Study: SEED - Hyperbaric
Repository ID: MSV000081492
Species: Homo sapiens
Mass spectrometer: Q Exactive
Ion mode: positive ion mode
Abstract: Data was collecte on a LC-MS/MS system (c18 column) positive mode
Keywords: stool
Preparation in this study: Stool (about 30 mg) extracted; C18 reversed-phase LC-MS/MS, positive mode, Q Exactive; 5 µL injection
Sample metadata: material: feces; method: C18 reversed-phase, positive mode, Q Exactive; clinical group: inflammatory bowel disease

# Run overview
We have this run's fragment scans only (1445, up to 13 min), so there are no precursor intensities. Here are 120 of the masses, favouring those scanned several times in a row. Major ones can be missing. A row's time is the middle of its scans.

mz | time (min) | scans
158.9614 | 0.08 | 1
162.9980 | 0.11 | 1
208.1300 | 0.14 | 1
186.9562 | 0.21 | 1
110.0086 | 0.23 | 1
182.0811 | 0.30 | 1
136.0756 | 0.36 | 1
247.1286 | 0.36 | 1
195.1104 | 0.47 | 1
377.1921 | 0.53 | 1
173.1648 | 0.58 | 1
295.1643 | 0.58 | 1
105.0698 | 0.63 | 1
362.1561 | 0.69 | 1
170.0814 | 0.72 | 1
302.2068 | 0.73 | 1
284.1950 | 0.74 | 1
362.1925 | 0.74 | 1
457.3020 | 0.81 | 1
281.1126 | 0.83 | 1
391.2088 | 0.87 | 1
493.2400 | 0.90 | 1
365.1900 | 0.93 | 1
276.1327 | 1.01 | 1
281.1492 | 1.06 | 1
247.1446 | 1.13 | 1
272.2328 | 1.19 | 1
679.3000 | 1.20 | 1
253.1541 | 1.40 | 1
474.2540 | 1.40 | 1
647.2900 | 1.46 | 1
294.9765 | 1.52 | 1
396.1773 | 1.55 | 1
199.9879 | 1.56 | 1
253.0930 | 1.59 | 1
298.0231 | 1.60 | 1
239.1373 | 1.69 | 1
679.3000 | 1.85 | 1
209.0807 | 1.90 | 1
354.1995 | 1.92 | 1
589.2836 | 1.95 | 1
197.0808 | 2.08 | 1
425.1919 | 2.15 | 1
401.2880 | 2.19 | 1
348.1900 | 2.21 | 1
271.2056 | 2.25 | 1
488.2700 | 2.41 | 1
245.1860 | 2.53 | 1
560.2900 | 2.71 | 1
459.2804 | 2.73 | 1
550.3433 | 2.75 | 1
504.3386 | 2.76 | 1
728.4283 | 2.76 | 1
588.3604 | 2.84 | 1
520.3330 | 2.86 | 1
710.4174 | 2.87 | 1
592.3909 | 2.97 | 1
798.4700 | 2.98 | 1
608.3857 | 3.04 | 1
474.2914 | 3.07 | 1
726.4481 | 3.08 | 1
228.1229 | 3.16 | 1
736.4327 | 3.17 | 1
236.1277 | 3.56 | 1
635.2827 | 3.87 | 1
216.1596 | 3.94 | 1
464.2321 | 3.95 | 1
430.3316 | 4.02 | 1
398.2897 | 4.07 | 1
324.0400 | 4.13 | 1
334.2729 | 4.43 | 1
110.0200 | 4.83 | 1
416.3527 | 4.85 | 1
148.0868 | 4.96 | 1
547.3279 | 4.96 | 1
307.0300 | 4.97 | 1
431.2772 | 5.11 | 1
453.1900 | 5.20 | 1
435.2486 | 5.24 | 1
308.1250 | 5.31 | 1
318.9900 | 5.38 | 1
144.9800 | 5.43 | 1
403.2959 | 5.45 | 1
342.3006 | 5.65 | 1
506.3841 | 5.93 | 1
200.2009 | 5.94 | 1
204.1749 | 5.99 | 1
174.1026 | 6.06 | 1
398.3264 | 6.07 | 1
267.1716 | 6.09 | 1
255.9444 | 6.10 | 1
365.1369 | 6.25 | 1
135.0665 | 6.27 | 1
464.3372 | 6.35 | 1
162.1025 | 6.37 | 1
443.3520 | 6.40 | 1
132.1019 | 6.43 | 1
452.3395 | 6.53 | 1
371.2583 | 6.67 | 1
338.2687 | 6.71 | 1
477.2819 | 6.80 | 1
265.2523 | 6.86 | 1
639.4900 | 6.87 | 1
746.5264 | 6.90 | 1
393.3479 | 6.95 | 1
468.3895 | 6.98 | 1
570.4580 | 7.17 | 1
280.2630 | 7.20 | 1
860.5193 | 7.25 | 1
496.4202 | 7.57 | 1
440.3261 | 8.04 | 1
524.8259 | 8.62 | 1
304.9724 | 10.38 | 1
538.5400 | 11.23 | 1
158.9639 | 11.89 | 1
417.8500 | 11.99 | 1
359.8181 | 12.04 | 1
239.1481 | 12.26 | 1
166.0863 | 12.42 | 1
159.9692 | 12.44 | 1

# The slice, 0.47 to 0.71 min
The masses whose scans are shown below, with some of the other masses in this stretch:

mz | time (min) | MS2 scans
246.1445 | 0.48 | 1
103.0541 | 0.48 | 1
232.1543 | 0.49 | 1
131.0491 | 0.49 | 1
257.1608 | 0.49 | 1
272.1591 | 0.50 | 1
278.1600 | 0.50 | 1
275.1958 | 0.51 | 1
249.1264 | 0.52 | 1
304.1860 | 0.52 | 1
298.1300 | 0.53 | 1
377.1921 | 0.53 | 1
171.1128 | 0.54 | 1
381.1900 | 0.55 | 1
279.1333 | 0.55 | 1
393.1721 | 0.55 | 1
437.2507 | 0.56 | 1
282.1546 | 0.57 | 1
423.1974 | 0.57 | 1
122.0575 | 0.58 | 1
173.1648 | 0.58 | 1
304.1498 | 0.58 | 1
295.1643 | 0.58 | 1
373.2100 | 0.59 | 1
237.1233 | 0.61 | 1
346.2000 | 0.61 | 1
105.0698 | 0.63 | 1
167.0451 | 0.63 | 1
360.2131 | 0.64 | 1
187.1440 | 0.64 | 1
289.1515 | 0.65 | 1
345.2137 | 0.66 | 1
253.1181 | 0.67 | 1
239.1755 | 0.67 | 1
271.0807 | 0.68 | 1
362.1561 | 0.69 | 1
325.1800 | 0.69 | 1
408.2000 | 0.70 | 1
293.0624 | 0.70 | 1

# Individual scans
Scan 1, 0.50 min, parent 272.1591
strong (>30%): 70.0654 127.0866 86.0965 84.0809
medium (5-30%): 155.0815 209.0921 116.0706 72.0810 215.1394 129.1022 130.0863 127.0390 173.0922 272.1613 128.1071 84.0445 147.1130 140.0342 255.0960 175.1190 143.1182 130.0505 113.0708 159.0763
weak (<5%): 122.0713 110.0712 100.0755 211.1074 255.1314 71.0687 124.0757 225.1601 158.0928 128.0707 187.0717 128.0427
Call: C12H22N3O4+; most likely C12H21N3O4 as [M+H]+. No structure assigned.
Chance of each structure for C12H21N3O4 [M+H]+:
  Gly-Pro-Val, CC(C)C(NC(=O)C1CCCN1C(=O)CN)C(=O)O: 14%
  other: 86%
Fragment ions:
  70.0654 C4H8N+
  72.0810 C4H10N+
  84.0445 C4H6NO+
  84.0809 C5H10N+
  86.0965 C5H12N+
  100.0755 C5H10NO+
  110.0712 C5H8N3+
  113.0708 C5H9N2O+
  116.0706 C5H10NO2+
  122.0713 C6H8N3+
  124.0757 C7H10NO+
  127.0390 C6H7O3+
  127.0866 C6H11N2O+
  128.1071 C7H14NO+
  129.1022 C6H13N2O+
  130.0505 C5H8NO3+
  130.0863 C6H12NO2+
  140.0342 C6H6NO3+
  143.1182 C7H15N2O+
  147.1130 C6H15N2O2+
  155.0815 C7H11N2O2+
  159.0763 C6H11N2O3+
  173.0922 C7H13N2O3+ (C5H9NO lost)
  209.0921 C10H13N2O3+
  211.1074 C10H15N2O3+ (C2H7NO lost)
  215.1394 C10H19N2O3+ (C2H3NO lost)
  272.1613 precursor

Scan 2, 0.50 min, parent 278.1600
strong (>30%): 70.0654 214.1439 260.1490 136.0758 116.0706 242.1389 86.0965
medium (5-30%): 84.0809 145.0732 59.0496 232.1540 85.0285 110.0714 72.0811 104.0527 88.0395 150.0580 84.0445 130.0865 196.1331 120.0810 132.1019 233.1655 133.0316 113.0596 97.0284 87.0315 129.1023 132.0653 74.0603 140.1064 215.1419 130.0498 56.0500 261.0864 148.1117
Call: C12H24NO6+; most likely C12H23NO6 as [M+H]+. No structure assigned.
Fragment ions:
  56.0500 C3H6N+
  59.0496 C3H7O+
  70.0654 C4H8N+
  72.0811 C4H10N+
  74.0603 C3H8NO+
  84.0445 C4H6NO+
  84.0809 C5H10N+
  85.0285 C4H5O2+
  86.0965 C5H12N+
  88.0395 C3H6NO2+
  97.0284 C5H5O2+
  113.0596 C6H9O2+
  116.0706 C5H10NO2+
  120.0810 C8H10N+
  130.0498 C5H8NO3+
  130.0865 C6H12NO2+
  132.0653 C5H10NO3+
  132.1019 C6H14NO2+
  136.0758 C8H10NO+
  140.1064 C8H14NO+
  148.1117 C10H14N+
  196.1331 C11H18NO2+
  214.1439 C11H20NO3+ (CH2O2 + H2O lost)
  232.1540 C11H22NO4+ (CH2O2 lost)
  242.1389 C12H20NO4+ (2 H2O lost)
  260.1490 C12H22NO5+ (H2O lost)

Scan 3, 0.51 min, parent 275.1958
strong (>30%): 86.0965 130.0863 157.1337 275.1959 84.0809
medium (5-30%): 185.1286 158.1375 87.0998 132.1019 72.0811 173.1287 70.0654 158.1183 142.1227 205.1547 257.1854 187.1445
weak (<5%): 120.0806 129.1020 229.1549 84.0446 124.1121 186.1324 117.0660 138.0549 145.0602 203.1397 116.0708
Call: C13H27N2O4+; most likely C13H26N2O4 as [M+H]+. No structure assigned.
Fragment ions:
  70.0654 C4H8N+
  72.0811 C4H10N+
  84.0809 C5H10N+
  86.0965 C5H12N+
  120.0806 C8H10N+
  129.1020 C6H13N2O+
  130.0863 C6H12NO2+
  132.1019 C6H14NO2+
  142.1227 C8H16NO+
  157.1337 C8H17N2O+
  158.1183 C8H16NO2+
  173.1287 C8H17N2O2+
  185.1286 C9H17N2O2+ (C4H10O2 lost)
  187.1445 C9H19N2O2+ (C4H8O2 lost)
  205.1547 C9H21N2O3+ (C4H6O lost)
  229.1549 C11H21N2O3+ (C2H6O lost)
  257.1854 C13H25N2O3+ (H2O lost)
  275.1959 precursor

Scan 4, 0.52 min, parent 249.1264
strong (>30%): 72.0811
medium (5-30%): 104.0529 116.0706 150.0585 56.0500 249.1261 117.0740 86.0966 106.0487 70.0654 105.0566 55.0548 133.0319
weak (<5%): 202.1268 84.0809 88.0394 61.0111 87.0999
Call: The ion is C10H21N2O3S+. Class: Carboxylic acids and derivatives.
Fragment ions:
  55.0548 C4H7+
  56.0500 C3H6N+
  70.0654 C4H8N+
  72.0811 C4H10N+
  86.0966 C5H12N+
  104.0529 C4H10NS+
  116.0706 C5H10NO2+
  133.0319 C5H9O2S+
  150.0585 C5H12NO2S+ (C5H9NO lost)
  249.1261 precursor

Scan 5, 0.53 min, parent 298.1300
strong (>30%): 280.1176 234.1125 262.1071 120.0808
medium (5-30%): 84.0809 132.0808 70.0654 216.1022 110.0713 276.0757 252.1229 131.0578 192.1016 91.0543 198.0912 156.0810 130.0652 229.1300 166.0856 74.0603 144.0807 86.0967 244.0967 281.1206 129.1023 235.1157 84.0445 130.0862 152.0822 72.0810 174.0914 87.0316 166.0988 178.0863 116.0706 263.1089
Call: C14H20NO6+; most likely C14H19NO6 as [M+H]+. No structure assigned. Class: Carboxylic acids and derivatives.
Chance of each structure for C14H19NO6 [M+H]+:
  O=C(O)C(Cc1ccccc1)NCC1(O)OCC(O)C1O: 24%
  O=C(O)C(Cc1ccccc1)NCC(=O)C(O)C(O)CO: 19%
  other: 57%
Fragment ions:
  70.0654 C4H8N+
  72.0810 C4H10N+
  74.0603 C3H8NO+
  84.0445 C4H6NO+
  84.0809 C5H10N+
  86.0967 C5H12N+
  91.0543 C7H7+
  116.0706 C5H10NO2+
  120.0808 C8H10N+
  130.0652 C9H8N+
  130.0862 C6H12NO2+
  132.0808 C9H10N+
  144.0807 C10H10N+
  156.0810 C11H10N+
  166.0856 C9H12NO2+
  174.0914 C11H12NO+
  178.0863 C10H12NO2+
  192.1016 C11H14NO2+
  198.0912 C13H12NO+
  216.1022 C13H14NO2+
  234.1125 C13H16NO3+ (CH2O2 + H2O lost)
  244.0967 C14H14NO3+ (3 H2O lost)
  252.1229 C13H18NO4+ (CH2O2 lost)
  262.1071 C14H16NO4+ (2 H2O lost)
  280.1176 C14H18NO5+ (H2O lost)

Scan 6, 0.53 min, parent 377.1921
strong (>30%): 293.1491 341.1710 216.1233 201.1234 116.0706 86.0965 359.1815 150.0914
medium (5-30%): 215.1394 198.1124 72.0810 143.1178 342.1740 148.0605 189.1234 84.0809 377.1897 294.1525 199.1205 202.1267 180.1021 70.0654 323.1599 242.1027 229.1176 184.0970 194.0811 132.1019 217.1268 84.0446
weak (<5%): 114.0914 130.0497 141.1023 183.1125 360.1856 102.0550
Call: C16H29N2O8+; most likely C16H28N2O8 as [M+H]+. No structure assigned. Class: Carboxylic acids and derivatives.
Fragment ions:
  70.0654 C4H8N+
  72.0810 C4H10N+
  84.0446 C4H6NO+
  84.0809 C5H10N+
  86.0965 C5H12N+
  114.0914 C6H12NO+
  116.0706 C5H10NO2+
  130.0497 C5H8NO3+
  132.1019 C6H14NO2+
  141.1023 C7H13N2O+
  143.1178 C7H15N2O+
  148.0605 C5H10NO4+
  150.0914 C9H12NO+
  180.1021 C10H14NO2+
  183.1125 C9H15N2O2+
  184.0970 C9H14NO3+
  189.1234 C8H17N2O3+
  194.0811 C10H12NO3+
  198.1124 C10H16NO3+
  201.1234 C9H17N2O3+
  215.1394 C10H19N2O3+
  216.1233 C10H18NO4+
  229.1176 C10H17N2O4+
  242.1027 C11H16NO5+
  293.1491 C15H21N2O4+
  323.1599 C16H23N2O5+ (3 H2O lost)
  341.1710 C16H25N2O6+ (2 H2O lost)
  359.1815 C16H27N2O7+ (H2O lost)
  377.1897 precursor

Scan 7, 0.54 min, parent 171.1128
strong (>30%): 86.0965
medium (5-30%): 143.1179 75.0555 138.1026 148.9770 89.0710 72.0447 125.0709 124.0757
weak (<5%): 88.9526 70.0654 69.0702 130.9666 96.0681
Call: C8H15N2O2+; most likely C8H14N2O2 as [M+H]+. No structure assigned.
Fragment ions:
  72.0447 C3H6NO+ (C5H9NO lost)
  75.0555 C2H7N2O+ (C6H8O lost)
  86.0965 C5H12N+ (C3H3NO2 lost)
  89.0710 C3H9N2O+ (C5H6O lost)
  124.0757 C7H10NO+ (CH5NO lost)
  125.0709 C6H9N2O+ (C2H6O lost)
  143.1179 C7H15N2O+ (CO lost)

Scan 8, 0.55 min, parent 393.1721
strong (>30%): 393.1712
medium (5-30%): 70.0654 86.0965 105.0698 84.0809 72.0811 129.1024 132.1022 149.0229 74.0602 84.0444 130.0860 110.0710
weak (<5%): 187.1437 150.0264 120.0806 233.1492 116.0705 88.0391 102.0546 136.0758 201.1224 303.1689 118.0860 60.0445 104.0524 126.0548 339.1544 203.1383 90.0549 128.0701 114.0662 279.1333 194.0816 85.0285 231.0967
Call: Small ions: 136.0758 C8H10NO+, 132.1022 C6H14NO2+, 129.1024 C6H13N2O+, 120.0806 C8H10N+, 118.0860 C5H12NO2+, 116.0705 C5H10NO2+, 114.0662 C4H8N3O+, 110.0710 C5H8N3+, 105.0698 C8H9+, 102.0546 C4H8NO2+, 90.0549 C3H8NO2+, 88.0391 C3H6NO2+, 86.0965 C5H12N+, 85.0285 C4H5O2+, 84.0809 C5H10N+, 84.0444 C4H6NO+, 74.0602 C3H8NO+, 72.0811 C4H10N+, 70.0654 C4H8N+, 60.0445 C2H6NO+.

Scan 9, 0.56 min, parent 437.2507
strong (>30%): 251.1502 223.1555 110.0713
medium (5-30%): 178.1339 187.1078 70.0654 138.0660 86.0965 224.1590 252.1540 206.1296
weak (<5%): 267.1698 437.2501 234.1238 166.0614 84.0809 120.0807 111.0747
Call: C20H33N6O5+; most likely C20H32N6O5 as [M+H]+. No structure assigned.
Chance of each structure for C20H32N6O5 [M+H]+:
  CCC(C)C(NC(=O)C(N)Cc1cnc[nH]1)C(=O)N1CCCC1C(=O)NC(C)C(=O)O (in silico): 9%
  CC(C)CC(NC(=O)C(N)Cc1cnc[nH]1)C(=O)N1CCCC1C(=O)NC(C)C(=O)O (in silico): 4%
  other: 87%
Fragment ions:
  70.0654 C4H8N+
  86.0965 C5H12N+
  110.0713 C5H8N3+
  138.0660 C6H8N3O+
  178.1339 C10H16N3+
  187.1078 C8H15N2O3+
  206.1296 C11H16N3O+
  223.1555 C11H19N4O+
  234.1238 C12H16N3O2+
  251.1502 C12H19N4O2+
  267.1698 C14H23N2O3+
  437.2501 precursor

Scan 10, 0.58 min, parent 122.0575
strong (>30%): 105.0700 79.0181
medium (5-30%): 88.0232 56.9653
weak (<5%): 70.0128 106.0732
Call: No confident match or formula.

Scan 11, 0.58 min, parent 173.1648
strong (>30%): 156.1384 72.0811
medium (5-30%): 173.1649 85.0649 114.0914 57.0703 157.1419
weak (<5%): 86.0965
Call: C9H21N2O+; most likely C9H20N2O as [M+H]+. No structure assigned.
Fragment ions:
  57.0703 C4H9+
  72.0811 C4H10N+
  85.0649 C5H9O+ (C4H12N2 lost)
  86.0965 C5H12N+ (C4H9NO lost)
  114.0914 C6H12NO+ (C3H9N lost)
  156.1384 C9H18NO+ (NH3 lost)
  173.1649 precursor

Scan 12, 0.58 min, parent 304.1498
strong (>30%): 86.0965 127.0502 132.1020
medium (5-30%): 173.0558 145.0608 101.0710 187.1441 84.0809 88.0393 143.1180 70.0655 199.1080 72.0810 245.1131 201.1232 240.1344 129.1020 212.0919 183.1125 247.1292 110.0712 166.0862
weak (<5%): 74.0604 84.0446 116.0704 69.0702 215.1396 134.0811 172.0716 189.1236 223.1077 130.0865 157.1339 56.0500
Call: C12H22N3O6+; most likely C12H21N3O6 as [M+H]+. No structure assigned.
Chance of each structure for C12H21N3O6 [M+H]+:
  Gly-Asp-Leu, CC(C)CC(NC(=O)C(CC(=O)O)NC(=O)CN)C(=O)O: 11%
  Gly-Asp-Ile, CCC(C)C(NC(=O)C(CC(=O)O)NC(=O)CN)C(=O)O: 11%
  other: 78%
Fragment ions:
  69.0702 C5H9+
  70.0655 C4H8N+
  72.0810 C4H10N+
  74.0604 C3H8NO+
  84.0446 C4H6NO+
  84.0809 C5H10N+
  86.0965 C5H12N+
  88.0393 C3H6NO2+
  101.0710 C4H9N2O+
  110.0712 C5H8N3+
  116.0704 C5H10NO2+
  127.0502 C5H7N2O2+
  129.1020 C6H13N2O+
  132.1020 C6H14NO2+
  134.0811 C5H12NO3+
  143.1180 C7H15N2O+
  145.0608 C5H9N2O3+
  166.0862 C9H12NO2+
  173.0558 C6H9N2O4+
  183.1125 C9H15N2O2+
  187.1441 C9H19N2O2+
  199.1080 C9H15N2O3+
  201.1232 C9H17N2O3+
  212.0919 C10H14NO4+ (C2H8N2O2 lost)
  215.1396 C10H19N2O3+ (C2H3NO3 lost)
  240.1344 C11H18N3O3+ (CH2O2 + H2O lost)
  245.1131 C10H17N2O5+ (C2H5NO lost)
  247.1292 C10H19N2O5+ (C2H3NO lost)

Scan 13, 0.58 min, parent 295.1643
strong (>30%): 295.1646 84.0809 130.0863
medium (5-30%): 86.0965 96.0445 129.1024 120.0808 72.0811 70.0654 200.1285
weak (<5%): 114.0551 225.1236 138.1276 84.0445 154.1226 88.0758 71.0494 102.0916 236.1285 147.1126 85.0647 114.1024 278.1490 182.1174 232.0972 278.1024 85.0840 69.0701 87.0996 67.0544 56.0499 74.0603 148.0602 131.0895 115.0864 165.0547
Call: The ion is C15H23N2O4+.
Fragment ions:
  70.0654 C4H8N+
  71.0494 C4H7O+
  72.0811 C4H10N+
  84.0445 C4H6NO+
  84.0809 C5H10N+
  85.0647 C5H9O+
  86.0965 C5H12N+
  88.0758 C4H10NO+
  96.0445 C5H6NO+
  102.0916 C5H12NO+
  114.0551 C5H8NO2+
  120.0808 C8H10N+
  129.1024 C6H13N2O+
  130.0863 C6H12NO2+
  138.1276 C9H16N+
  147.1126 C6H15N2O2+
  154.1226 C9H16NO+
  182.1174 C10H16NO2+
  200.1285 C10H18NO3+ (C5H5NO lost)
  225.1236 C11H17N2O3+ (C4H6O lost)
  236.1285 C13H18NO3+ (C2H5NO lost)
  295.1646 precursor

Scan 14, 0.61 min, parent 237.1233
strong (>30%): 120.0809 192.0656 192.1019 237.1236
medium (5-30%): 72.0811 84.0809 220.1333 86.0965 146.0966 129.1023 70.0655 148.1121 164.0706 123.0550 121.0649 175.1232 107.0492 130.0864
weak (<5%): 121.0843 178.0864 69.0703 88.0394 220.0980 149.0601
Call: C12H17N2O3+; most likely C12H16N2O3 as [M+H]+. No structure assigned.
Fragment ions:
  70.0655 C4H8N+
  72.0811 C4H10N+
  84.0809 C5H10N+
  86.0965 C5H12N+
  107.0492 C7H7O+
  120.0809 C8H10N+
  121.0649 C8H9O+
  123.0550 C6H7N2O+
  129.1023 C6H13N2O+
  130.0864 C6H12NO2+
  146.0966 C10H12N+ (C2H5NO3 lost)
  148.1121 C10H14N+ (C2H3NO3 lost)
  164.0706 C9H10NO2+ (C3H7NO lost)
  175.1232 C11H15N2+ (CH2O3 lost)
  192.0656 C10H10NO3+ (C2H7N lost)
  192.1019 C11H14NO2+ (CH3NO lost)
  237.1236 precursor

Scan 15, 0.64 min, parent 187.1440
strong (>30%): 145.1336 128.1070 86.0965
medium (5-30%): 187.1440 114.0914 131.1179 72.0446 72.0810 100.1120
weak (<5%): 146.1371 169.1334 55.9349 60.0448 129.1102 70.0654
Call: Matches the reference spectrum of N-(5-acetamidopentyl)acetamide. Formula C9H18N2O2, ion [M+H]+, structure CC(=O)NCCCCCNC(C)=O.
Fragment ions:
  60.0448 C2H6NO+
  72.0446 C3H6NO+
  86.0965 C5H12N+
  114.0914 C6H12NO+ (piece *CCCCNC(C)=O)
  128.1070 C7H14NO+ (piece *CCCCCNC(C)=O)
  131.1179 C6H15N2O+ (C3H4O lost)
  145.1336 C7H17N2O+ (C2H2O lost)
  169.1334 C9H17N2O+ (H2O lost)
  187.1440 precursor

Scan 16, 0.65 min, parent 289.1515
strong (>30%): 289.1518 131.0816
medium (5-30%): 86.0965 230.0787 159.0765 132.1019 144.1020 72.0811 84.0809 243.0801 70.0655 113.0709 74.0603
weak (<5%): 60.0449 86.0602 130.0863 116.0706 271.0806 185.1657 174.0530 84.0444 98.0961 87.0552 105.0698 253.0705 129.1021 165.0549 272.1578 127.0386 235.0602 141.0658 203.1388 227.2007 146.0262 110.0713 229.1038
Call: Tentative composition C14H22N2NaO3+.
Chance of each structure for C14H22N2O3 [M+Na]+:
  practolol, CC(=O)Nc1ccc(OCC(O)CNC(C)C)cc1: 47%
  other: 53%
Fragment ions:
  60.0449 C2H6NO+
  70.0655 C4H8N+
  72.0811 C4H10N+
  74.0603 C3H8NO+
  84.0444 C4H6NO+
  84.0809 C5H10N+
  86.0602 C4H8NO+
  86.0965 C5H12N+
  87.0552 C3H7N2O+
  98.0961 C6H12N+
  105.0698 C8H9+
  113.0709 C5H9N2O+
  116.0706 C5H10NO2+
  127.0386 C6H7O3+
  129.1021 C6H13N2O+
  130.0863 C6H12NO2+
  131.0816 C5H11N2O2+
  132.1019 C6H14NO2+
  141.0658 C6H9N2O2+
  144.1020 C7H14NO2+
  159.0765 C6H11N2O3+
  165.0549 C9H9O3+
  174.0530 C8H9NNaO2+
  185.1657 C10H21N2O+
  203.1388 C9H19N2O3+ (C5H3Na lost)
  230.0787 C11H13NNaO3+ (C3H9N lost)
  289.1518 precursor

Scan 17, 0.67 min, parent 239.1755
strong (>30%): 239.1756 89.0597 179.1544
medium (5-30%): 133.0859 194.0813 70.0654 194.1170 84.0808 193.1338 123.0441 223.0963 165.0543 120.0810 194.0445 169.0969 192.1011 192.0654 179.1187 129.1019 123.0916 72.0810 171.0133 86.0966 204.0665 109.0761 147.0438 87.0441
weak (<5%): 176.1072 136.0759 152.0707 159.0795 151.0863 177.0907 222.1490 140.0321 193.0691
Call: Mass differences fit C2H7N to 194.1170, C2H6O to 193.1338, C2H4O2 to 179.1544. Small ions: 152.0707 C8H10NO2+, 136.0759 C8H10NO+, 123.0916 C7H11N2+, 123.0441 C7H7O2+, 120.0810 C8H10N+, 109.0761 C6H9N2+, 89.0597 C4H9O2+, 87.0441 C4H7O2+, 86.0966 C5H12N+, 84.0808 C5H10N+, 72.0810 C4H10N+, 70.0654 C4H8N+.

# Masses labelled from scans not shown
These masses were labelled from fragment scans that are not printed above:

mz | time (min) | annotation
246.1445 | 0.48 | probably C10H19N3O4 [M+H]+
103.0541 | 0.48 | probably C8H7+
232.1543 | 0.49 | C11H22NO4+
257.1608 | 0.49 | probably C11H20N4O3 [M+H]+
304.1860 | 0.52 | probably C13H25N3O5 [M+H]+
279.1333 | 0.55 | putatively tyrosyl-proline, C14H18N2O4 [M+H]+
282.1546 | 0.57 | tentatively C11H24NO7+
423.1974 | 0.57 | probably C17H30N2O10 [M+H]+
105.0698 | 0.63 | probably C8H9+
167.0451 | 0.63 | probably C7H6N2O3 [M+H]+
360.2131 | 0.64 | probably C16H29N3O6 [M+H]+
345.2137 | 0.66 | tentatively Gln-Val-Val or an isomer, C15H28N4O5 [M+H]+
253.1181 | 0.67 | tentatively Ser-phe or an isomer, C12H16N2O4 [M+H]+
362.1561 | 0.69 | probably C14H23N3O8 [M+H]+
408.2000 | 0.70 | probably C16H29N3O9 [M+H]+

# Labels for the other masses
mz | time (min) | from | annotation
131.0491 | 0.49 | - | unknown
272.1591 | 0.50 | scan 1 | probably C12H21N3O4 [M+H]+
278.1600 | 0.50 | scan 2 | probably C12H23NO6 [M+H]+
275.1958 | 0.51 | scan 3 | probably C13H26N2O4 [M+H]+
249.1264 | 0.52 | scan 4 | C10H21N2O3S+
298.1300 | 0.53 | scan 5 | probably C14H19NO6 [M+H]+
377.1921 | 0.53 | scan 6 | probably C16H28N2O8 [M+H]+
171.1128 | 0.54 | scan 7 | probably C8H14N2O2 [M+H]+
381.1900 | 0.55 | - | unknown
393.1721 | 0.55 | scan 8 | unknown
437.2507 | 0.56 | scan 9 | probably C20H32N6O5 [M+H]+
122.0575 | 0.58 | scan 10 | unknown
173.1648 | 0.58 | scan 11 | probably C9H20N2O [M+H]+
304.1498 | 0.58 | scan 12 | probably C12H21N3O6 [M+H]+
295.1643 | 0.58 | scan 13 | C15H23N2O4+
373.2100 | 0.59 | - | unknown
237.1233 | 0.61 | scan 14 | probably C12H16N2O3 [M+H]+
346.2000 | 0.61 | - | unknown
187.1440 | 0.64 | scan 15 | putatively N-(5-acetamidopentyl)acetamide, C9H18N2O2 [M+H]+
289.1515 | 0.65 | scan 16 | tentatively C14H22N2NaO3+
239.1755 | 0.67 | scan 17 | unknown
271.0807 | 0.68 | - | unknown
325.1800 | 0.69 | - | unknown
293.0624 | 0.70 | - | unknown